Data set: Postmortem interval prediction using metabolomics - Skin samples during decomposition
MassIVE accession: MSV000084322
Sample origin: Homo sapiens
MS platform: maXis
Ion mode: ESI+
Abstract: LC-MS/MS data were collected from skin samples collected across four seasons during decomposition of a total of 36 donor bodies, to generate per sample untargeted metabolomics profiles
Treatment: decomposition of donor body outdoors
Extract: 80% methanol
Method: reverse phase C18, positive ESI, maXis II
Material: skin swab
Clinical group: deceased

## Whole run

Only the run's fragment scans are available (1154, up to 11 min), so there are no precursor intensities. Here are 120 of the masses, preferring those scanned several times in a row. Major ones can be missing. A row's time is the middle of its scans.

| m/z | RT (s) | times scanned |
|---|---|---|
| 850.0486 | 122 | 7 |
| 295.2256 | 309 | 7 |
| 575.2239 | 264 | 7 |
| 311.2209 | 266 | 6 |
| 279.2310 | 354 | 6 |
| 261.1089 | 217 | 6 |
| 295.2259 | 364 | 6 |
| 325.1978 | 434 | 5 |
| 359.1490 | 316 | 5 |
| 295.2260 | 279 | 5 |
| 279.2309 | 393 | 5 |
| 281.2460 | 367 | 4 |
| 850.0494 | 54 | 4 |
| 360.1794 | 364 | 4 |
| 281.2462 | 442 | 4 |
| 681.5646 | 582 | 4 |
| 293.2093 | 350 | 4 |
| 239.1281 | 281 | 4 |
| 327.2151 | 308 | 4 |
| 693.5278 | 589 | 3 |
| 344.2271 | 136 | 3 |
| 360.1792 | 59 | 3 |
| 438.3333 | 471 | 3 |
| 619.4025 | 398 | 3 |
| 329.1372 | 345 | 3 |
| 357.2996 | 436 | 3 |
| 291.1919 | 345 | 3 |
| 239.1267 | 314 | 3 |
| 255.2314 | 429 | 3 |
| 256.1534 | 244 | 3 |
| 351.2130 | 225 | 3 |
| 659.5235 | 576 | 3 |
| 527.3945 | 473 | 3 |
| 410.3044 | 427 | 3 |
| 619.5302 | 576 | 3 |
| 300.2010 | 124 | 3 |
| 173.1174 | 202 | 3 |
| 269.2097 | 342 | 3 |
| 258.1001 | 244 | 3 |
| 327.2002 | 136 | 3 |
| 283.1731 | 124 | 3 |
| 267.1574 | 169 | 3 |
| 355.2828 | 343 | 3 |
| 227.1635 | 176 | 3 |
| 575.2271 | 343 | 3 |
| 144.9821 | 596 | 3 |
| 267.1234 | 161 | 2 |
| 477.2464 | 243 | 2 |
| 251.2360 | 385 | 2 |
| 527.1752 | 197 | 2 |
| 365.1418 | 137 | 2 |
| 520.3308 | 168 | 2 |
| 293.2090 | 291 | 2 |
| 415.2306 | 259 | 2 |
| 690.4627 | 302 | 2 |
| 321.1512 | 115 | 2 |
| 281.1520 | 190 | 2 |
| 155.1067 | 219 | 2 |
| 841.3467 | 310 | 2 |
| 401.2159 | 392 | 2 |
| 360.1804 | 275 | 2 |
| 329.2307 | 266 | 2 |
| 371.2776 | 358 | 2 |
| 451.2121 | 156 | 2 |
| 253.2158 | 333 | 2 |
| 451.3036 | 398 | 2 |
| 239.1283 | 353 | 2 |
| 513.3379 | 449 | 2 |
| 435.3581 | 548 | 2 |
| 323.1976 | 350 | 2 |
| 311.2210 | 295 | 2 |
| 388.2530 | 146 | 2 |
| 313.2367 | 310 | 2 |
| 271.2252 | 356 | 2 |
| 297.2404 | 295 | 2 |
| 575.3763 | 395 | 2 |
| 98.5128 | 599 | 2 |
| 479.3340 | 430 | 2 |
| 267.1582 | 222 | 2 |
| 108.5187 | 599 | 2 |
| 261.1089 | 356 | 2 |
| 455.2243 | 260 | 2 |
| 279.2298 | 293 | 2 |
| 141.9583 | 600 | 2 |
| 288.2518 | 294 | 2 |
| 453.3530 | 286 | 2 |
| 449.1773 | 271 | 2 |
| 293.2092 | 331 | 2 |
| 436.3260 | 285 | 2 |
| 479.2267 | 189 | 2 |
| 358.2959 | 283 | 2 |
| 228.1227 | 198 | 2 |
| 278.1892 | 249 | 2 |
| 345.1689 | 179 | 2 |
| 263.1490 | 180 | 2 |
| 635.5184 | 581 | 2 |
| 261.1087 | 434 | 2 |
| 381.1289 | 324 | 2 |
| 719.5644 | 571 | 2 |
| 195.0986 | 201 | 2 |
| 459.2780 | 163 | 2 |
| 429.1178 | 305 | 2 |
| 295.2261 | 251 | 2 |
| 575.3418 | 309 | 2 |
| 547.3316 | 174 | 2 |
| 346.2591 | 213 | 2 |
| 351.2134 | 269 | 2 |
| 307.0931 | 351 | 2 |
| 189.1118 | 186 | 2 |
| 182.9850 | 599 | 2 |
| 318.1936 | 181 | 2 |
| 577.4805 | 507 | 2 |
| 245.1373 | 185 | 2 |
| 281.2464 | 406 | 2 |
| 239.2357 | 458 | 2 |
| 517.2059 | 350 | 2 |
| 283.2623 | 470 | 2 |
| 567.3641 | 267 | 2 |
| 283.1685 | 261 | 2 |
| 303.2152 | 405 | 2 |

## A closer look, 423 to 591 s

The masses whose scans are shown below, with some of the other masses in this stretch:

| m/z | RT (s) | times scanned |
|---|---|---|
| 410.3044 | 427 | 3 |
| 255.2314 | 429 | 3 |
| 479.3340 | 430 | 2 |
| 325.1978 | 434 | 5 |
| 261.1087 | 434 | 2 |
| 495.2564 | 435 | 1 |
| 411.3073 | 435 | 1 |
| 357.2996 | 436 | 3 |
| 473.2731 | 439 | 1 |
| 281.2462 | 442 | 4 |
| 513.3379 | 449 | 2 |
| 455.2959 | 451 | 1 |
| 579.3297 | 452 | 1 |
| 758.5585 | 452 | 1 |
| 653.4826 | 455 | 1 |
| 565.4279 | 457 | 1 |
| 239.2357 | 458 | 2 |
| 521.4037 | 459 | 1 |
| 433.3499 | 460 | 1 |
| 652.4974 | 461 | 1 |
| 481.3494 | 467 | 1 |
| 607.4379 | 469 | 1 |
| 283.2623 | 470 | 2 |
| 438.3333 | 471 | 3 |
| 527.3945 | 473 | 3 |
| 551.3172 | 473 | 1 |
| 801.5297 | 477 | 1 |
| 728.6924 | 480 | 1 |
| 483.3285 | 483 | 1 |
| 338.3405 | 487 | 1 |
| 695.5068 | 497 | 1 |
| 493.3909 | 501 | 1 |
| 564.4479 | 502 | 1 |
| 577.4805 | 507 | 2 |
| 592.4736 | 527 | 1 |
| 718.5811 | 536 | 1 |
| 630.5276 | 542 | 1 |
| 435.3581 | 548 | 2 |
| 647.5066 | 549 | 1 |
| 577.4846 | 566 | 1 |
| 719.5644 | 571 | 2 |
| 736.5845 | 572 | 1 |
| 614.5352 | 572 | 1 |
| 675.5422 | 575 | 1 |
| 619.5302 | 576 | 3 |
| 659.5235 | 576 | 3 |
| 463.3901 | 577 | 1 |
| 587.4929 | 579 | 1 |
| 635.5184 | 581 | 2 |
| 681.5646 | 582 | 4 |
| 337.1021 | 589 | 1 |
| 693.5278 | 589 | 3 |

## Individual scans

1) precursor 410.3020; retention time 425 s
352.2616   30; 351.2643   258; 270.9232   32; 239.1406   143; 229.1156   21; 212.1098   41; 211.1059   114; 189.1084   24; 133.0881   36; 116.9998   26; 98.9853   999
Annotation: Likely formula C20H41O5P ([M+NH4]+, ion C20H45NO5P+). Likely class: Organic phosphoric acids and derivatives.
Possible structures for C20H41O5P [M+NH4]+ (probability): CCCCCCCCCCOP(=O)(OCCCCCCCC)OC(C)=O (in silico) (14%); not listed (86%)
Peak formulas, by exact mass: 98.9853 = H4O4P+; 239.1406 = C10H24O4P+; 351.2643 = C18H40O4P+

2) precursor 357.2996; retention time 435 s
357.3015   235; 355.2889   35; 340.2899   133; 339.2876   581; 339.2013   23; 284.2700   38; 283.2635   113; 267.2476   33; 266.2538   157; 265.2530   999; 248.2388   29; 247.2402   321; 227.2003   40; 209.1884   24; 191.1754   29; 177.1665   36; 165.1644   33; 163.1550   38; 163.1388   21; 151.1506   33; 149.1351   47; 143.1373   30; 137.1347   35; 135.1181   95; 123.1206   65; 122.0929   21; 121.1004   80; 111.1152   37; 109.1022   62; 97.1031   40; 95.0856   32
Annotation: [M+H]+ of C21H40O4. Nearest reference: MG 18:1; the fit is partial. (monoacylglycerol).
Peak formulas, by exact mass: 95.0856 = C7H11+; 109.1022 = C8H13+; 111.1152 = C8H15+; 121.1004 = C9H13+; 135.1181 = C10H15+; 165.1644 = C12H21+; 209.1884 = C14H25O+; 227.2003 = C14H27O2+; 247.2402 = C18H31+; 265.2530 = C18H33O+; 283.2635 = C18H35O2+; 339.2876 = C21H39O3+; 357.3015 = precursor

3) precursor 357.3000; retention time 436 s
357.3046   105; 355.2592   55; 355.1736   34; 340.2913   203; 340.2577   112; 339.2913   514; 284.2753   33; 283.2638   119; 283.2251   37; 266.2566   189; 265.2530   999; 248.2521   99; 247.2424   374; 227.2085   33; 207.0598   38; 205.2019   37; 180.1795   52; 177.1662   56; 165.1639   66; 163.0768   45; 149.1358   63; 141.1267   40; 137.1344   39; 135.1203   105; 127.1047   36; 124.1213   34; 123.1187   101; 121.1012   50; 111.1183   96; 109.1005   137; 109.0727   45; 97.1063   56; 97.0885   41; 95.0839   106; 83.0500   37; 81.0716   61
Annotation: [M+H]+ of C21H40O4. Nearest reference: MG 18:1; the fit is partial.
Peak formulas, by exact mass: 81.0716 = C6H9+; 95.0839 = C7H11+; 109.1005 = C8H13+; 111.1183 = C8H15+; 121.1012 = C9H13+; 123.1187 = C9H15+; 165.1639 = C12H21+; 247.2424 = C18H31+; 265.2530 = C18H33O+; 283.2638 = C18H35O2+; 339.2913 = C21H39O3+

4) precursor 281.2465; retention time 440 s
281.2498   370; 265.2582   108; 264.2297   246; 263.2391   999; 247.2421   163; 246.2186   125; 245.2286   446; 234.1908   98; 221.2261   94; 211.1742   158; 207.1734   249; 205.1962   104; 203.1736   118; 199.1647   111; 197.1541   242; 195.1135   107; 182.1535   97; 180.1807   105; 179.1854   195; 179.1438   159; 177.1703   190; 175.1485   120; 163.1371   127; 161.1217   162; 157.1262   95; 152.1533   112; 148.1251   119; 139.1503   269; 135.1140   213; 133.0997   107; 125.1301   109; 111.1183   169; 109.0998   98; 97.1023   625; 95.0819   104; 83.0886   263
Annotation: Composition C18H33O2+; not identified further.
Peak formulas, by exact mass: 97.1023 = C7H13+; 109.0998 = C8H13+; 111.1183 = C8H15+; 133.0997 = C10H13+; 179.1438 = C12H19O+; 197.1541 = C12H21O2+; 205.1962 = C15H25+; 207.1734 = C14H23O+; 221.2261 = C16H29+; 245.2286 = C18H29+; 263.2391 = C18H31O+; 281.2498 = precursor

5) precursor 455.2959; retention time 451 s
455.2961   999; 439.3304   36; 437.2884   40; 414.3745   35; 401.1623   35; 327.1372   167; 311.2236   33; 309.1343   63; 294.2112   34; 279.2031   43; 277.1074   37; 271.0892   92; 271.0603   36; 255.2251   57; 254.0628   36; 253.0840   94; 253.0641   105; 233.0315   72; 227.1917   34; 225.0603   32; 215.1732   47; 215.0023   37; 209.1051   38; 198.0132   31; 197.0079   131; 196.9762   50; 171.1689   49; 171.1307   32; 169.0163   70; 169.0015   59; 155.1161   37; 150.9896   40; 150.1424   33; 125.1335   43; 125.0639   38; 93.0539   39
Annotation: Precursor loses H2O to 437.2884. By mass alone: 125.1335 C9H17+, 93.0539 C3H9O3+.

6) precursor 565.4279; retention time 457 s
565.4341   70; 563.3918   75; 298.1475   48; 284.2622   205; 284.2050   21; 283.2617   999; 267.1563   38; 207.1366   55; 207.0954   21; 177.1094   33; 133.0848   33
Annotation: [M+H]+ of C30H60O9; a weak lead is CCCCCCCCCCCCCCCC(=O)OCCOCCOCCOCCOCCOCCOCCO or something close to it.
Peak formulas, by exact mass: 207.1366 = C13H19O2+; 283.2617 = C18H35O2+; 565.4341 = precursor

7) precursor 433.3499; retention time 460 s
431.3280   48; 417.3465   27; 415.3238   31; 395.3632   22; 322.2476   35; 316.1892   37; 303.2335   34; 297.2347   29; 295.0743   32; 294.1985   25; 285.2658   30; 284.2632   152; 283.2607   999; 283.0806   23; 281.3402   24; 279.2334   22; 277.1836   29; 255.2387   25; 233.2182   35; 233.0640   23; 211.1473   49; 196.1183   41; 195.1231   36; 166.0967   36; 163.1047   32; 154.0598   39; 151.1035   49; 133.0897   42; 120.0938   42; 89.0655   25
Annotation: [M+H]+ of C24H48O6; a weak lead is 2-[2-[2-(2-hydroxyethoxy)ethoxy]ethoxy]ethyl hexadecanoate, CCCCCCCCCCCCCCCC(=O)OCCOCCOCCOCCO or something close to it.
Peak formulas, by exact mass: 211.1473 = C16H19+; 283.2607 = C18H35O2+

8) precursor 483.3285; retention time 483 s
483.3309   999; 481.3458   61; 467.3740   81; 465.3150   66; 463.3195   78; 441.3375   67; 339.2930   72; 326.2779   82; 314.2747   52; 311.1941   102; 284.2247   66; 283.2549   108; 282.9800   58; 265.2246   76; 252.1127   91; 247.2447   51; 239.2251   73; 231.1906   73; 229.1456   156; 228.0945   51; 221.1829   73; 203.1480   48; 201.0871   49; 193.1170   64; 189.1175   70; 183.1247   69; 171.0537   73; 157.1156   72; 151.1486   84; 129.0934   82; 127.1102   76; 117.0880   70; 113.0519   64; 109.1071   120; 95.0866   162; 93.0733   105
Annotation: By mass alone: 151.1486 C11H19+, 95.0866 C7H11+.

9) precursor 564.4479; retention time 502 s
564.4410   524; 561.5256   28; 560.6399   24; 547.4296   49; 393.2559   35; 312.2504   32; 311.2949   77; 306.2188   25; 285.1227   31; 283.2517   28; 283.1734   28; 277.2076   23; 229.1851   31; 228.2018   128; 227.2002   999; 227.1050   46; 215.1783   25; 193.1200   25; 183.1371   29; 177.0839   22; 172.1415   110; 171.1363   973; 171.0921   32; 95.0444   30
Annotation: [M+NH4]+ of C30H58O8; a weak lead is CCCCCCCCCCCC(=O)OCCOCCOCCOCCOCCOC(=O)CCCCCCC or something close to it.
Peak formulas, by exact mass: 171.1363 = C10H19O2+; 227.1050 = C15H15O2+; 227.2002 = C14H27O2+; 311.2949 = C20H39O2+; 564.4410 = precursor

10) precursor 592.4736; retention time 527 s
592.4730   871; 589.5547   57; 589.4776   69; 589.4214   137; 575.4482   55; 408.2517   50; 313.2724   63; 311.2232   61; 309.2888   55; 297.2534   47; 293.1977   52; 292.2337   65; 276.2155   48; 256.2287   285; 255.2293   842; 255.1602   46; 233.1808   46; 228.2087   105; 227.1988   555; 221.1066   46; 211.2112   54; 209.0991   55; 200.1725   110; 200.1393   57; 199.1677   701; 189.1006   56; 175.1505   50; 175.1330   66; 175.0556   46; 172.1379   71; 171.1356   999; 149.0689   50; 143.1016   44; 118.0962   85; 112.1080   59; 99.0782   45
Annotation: Composition C32H66NO8+; not identified further. A better scan would help confirm this.
Peak formulas, by exact mass: 175.1330 = C9H19O3+; 199.1677 = C12H23O2+; 227.1988 = C14H27O2+; 255.1602 = C14H23O4+; 255.2293 = C16H31O2+; 256.2287 = C15H30NO2+; 276.2155 = C14H30NO4+; 293.1977 = C14H29O6+; 311.2232 = C18H31O4+; 313.2724 = C19H37O3+; 575.4482 = C32H63O8+; 592.4730 = precursor

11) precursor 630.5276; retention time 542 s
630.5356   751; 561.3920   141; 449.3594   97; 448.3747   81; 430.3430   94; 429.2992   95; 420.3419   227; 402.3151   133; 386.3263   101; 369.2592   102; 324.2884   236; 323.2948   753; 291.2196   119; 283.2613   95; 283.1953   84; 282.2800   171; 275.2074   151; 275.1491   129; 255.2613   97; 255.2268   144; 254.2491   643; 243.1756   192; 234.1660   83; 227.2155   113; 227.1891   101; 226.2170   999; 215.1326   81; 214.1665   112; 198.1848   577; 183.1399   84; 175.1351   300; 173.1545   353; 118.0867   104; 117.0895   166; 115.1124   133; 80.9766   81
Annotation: Tentative formulas, best first: C36H72NO7+, score 0.57. Under C36H72NO7+: fragments: 386.3263 C22H44NO4+, 324.2884 C20H38NO2+, 323.2948 C21H39O2+, 283.2613 C18H35O2+, 282.2800 C18H36NO+, 275.1491 C13H23O6+, 254.2491 C16H32NO+, 243.1756 C17H23O+, 226.2170 C14H28NO+, 198.1848 C12H24NO+, 183.1399 C11H19O2+, 173.1545 C10H21O2+, 117.0895 C6H13O2+, 115.1124 C7H15O+.

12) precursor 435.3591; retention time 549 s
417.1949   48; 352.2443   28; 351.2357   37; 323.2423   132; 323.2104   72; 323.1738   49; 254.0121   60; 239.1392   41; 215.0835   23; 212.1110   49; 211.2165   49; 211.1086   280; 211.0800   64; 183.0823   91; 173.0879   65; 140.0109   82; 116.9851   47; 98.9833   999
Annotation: [M+H]+ of C24H51O4P: Tris(2-ethylhexyl)phosphate, CCCCC(CC)COP(=O)(OCC(CC)CCCC)OCC(CC)CCCC, or an isomer much like it. Likely class: Organic phosphoric acids and derivatives.
Possible structures for C24H51O4P [M+H]+ (probability): Tris(2-ethylhexyl)phosphate, CCCCC(CC)COP(=O)(OCC(CC)CCCC)OCC(CC)CCCC (43%); trioctyl phosphate, CCCCCCCCOP(=O)(OCCCCCCCC)OCCCCCCCC (4%); not listed (53%)
Peak formulas, by exact mass: 98.9833 = H4O4P+; 211.1086 = C8H20O4P+; 239.1392 = C10H24O4P+

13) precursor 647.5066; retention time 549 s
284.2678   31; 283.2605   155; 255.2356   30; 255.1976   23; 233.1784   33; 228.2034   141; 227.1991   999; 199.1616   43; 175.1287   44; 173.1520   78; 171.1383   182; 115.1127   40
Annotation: Tentative composition C36H71O9+. This ion alone may not settle the call.
Peak formulas, by exact mass: 115.1127 = C7H15O+; 171.1383 = C10H19O2+; 173.1520 = C10H21O2+; 227.1991 = C14H27O2+; 283.2605 = C18H35O2+

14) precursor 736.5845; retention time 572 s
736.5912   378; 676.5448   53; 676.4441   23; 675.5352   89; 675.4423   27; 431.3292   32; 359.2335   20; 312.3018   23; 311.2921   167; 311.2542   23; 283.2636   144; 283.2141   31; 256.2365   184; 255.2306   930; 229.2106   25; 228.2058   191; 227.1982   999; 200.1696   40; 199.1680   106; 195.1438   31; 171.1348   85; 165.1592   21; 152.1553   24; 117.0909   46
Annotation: Likely formula C40H78O10 ([M+NH4]+, ion C40H82NO10+). A better scan would help confirm this.
Possible structures for C40H78O10 [M+NH4]+ (probability): CCCCCCCCCCCCCC(=O)OCCOCCOCCOCCOCCOCCOCCOC(=O)CCCCCCCCCCC (in silico) (14%); not listed (86%)
Peak formulas, by exact mass: 117.0909 = C6H13O2+; 199.1680 = C12H23O2+; 227.1982 = C14H27O2+; 255.2306 = C16H31O2+; 283.2636 = C18H35O2+; 311.2921 = C20H39O2+; 675.5352 = C38H75O9+; 736.5912 = precursor

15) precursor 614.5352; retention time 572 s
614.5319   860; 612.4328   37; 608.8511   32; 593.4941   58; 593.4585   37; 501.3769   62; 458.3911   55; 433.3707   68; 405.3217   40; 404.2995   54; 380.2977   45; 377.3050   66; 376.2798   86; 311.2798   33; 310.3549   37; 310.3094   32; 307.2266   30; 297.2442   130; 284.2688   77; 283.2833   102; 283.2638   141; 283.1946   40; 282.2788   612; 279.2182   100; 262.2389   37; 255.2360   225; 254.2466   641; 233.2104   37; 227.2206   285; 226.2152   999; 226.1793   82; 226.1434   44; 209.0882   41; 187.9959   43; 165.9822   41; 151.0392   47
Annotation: Tentative composition C36H72NO6+.
Peak formulas, by exact mass: 151.0392 = C8H7O3+; 226.1434 = C12H20NO3+; 226.1793 = C13H24NO2+; 226.2152 = C14H28NO+; 254.2466 = C16H32NO+; 279.2182 = C14H31O5+; 282.2788 = C18H36NO+; 283.2638 = C18H35O2+; 297.2442 = C18H33O3+; 380.2977 = C19H42NO6+; 404.2995 = C21H42NO6+; 405.3217 = C22H45O6+; 614.5319 = precursor

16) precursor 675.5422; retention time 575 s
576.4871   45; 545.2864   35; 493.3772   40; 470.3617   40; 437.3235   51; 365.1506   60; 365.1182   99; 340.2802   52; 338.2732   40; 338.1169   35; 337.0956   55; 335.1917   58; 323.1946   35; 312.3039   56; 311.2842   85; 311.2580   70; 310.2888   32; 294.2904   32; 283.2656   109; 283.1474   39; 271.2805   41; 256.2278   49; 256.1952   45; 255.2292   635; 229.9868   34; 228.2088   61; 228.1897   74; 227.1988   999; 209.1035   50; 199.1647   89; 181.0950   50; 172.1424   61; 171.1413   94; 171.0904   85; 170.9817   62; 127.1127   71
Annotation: Tentative composition C38H75O9+. This ion alone may not settle the call.
Peak formulas, by exact mass: 127.1127 = C8H15O+; 209.1035 = C8H17O6+; 227.1988 = C14H27O2+; 255.2292 = C16H31O2+; 283.2656 = C18H35O2+; 311.2580 = C19H35O3+

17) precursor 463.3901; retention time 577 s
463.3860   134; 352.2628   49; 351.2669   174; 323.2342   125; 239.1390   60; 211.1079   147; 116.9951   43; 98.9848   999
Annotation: Likely formula C26H55O4P ([M+H]+, ion C26H56O4P+). Likely class: Organic phosphoric acids and derivatives.
Possible structures for C26H55O4P [M+H]+ (probability): decyl dioctyl phosphate, CCCCCCCCCCOP(=O)(OCCCCCCCC)OCCCCCCCC (46%); decyl bis(6-methylheptyl) phosphate, CCCCCCCCCCOP(=O)(OCCCCCC(C)C)OCCCCCC(C)C (8%); bis(2-ethylhexyl) 8-methylnonyl phosphate, CCCCC(CC)COP(=O)(OCCCCCCCC(C)C)OCC(CC)CCCC (3%); CCCCCCCCCCOP(=O)(OCC(CC)CCCC)OCC(CC)CCCC (in silico) (3%); not listed (40%)
Peak formulas, by exact mass: 98.9848 = H4O4P+; 211.1079 = C8H20O4P+; 239.1390 = C10H24O4P+; 323.2342 = C16H36O4P+; 351.2669 = C18H40O4P+; 463.3860 = precursor

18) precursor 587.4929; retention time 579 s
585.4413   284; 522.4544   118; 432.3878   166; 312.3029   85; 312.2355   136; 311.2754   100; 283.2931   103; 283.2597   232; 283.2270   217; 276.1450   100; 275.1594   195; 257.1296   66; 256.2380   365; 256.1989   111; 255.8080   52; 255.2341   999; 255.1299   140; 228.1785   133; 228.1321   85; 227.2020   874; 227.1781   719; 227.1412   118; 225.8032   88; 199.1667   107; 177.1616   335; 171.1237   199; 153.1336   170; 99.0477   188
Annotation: Tentative composition C34H67O7+. A better scan would help confirm this.
Possible structures for C34H66O7 [M+H]+ (probability): CCCCCCCCCCCCCC(=O)OCCOCCOCCOCCOC(=O)CCCCCCCCCCC (in silico) (11%); not listed (89%)
Peak formulas, by exact mass: 227.1412 = C16H19O+; 227.1781 = C17H23+; 227.2020 = C14H27O2+; 255.2341 = C16H31O2+; 283.2270 = C17H31O3+; 311.2754 = C23H35+

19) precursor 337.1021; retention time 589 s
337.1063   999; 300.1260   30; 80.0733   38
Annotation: Tentative composition C18H18NaO5+. This ion alone may not settle the call.

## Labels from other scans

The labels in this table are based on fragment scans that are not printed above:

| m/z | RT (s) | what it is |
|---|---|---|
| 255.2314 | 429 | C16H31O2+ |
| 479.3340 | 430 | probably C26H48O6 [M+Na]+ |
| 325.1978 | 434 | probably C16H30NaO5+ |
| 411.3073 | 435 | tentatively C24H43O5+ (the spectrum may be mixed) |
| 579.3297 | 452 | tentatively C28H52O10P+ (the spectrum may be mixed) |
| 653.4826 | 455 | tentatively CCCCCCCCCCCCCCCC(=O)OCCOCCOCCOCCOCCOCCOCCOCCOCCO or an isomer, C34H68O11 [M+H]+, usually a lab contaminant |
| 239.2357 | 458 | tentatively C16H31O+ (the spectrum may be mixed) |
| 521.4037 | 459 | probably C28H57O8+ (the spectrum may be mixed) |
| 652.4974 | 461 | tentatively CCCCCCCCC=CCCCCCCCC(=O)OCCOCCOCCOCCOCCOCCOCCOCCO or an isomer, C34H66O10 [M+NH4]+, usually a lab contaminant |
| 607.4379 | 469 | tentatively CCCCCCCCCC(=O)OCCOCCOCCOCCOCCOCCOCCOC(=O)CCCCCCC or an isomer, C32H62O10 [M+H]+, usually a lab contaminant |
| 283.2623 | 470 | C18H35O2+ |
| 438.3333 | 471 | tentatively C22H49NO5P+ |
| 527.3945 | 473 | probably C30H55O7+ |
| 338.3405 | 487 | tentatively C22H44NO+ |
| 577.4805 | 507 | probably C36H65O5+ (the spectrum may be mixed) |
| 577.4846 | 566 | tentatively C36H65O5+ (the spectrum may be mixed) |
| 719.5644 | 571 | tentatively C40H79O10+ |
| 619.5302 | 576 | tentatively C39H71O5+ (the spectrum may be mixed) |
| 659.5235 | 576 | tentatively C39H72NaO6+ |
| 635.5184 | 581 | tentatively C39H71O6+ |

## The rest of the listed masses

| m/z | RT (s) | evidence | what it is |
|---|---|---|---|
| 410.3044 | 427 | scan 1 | probably C20H41O5P [M+NH4]+ |
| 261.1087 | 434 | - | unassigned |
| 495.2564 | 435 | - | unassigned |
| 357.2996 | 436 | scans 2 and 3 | tentatively MG 18:1 or an isomer, C21H40O4 [M+H]+ |
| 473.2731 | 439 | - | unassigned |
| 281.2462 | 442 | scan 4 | C18H33O2+ |
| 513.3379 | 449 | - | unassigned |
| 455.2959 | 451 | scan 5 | unassigned |
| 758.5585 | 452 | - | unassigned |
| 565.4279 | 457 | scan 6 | tentatively CCCCCCCCCCCCCCCC(=O)OCCOCCOCCOCCOCCOCCOCCO or an isomer, C30H60O9 [M+H]+, usually a lab contaminant |
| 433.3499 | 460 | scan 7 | tentatively 2-[2-[2-(2-hydroxyethoxy)ethoxy]ethoxy]ethyl hexadecanoate or an isomer, C24H48O6 [M+H]+, usually a lab contaminant |
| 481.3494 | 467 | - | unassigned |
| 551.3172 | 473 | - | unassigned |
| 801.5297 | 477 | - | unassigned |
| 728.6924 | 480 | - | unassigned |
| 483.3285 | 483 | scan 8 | unassigned |
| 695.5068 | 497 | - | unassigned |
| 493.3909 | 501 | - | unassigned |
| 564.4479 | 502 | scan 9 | tentatively CCCCCCCCCCCC(=O)OCCOCCOCCOCCOCCOC(=O)CCCCCCC or an isomer, C30H58O8 [M+NH4]+, usually a lab contaminant |
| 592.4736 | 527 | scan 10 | probably C32H66NO8+ |
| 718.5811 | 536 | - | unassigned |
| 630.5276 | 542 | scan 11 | unassigned |
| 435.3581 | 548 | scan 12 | Tris(2-ethylhexyl)phosphate or an isomer, C24H51O4P [M+H]+, usually a lab contaminant |
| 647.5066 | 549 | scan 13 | tentatively C36H71O9+ |
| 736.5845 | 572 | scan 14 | probably C40H78O10 [M+NH4]+ |
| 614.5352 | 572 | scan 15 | tentatively C36H72NO6+ |
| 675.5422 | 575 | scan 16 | tentatively C38H75O9+ |
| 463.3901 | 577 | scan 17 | probably C26H55O4P [M+H]+ |
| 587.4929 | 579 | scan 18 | tentatively C34H67O7+ |
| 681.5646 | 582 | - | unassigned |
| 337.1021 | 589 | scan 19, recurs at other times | tentatively C18H18NaO5+ (perhaps background, or a peak's tail) |
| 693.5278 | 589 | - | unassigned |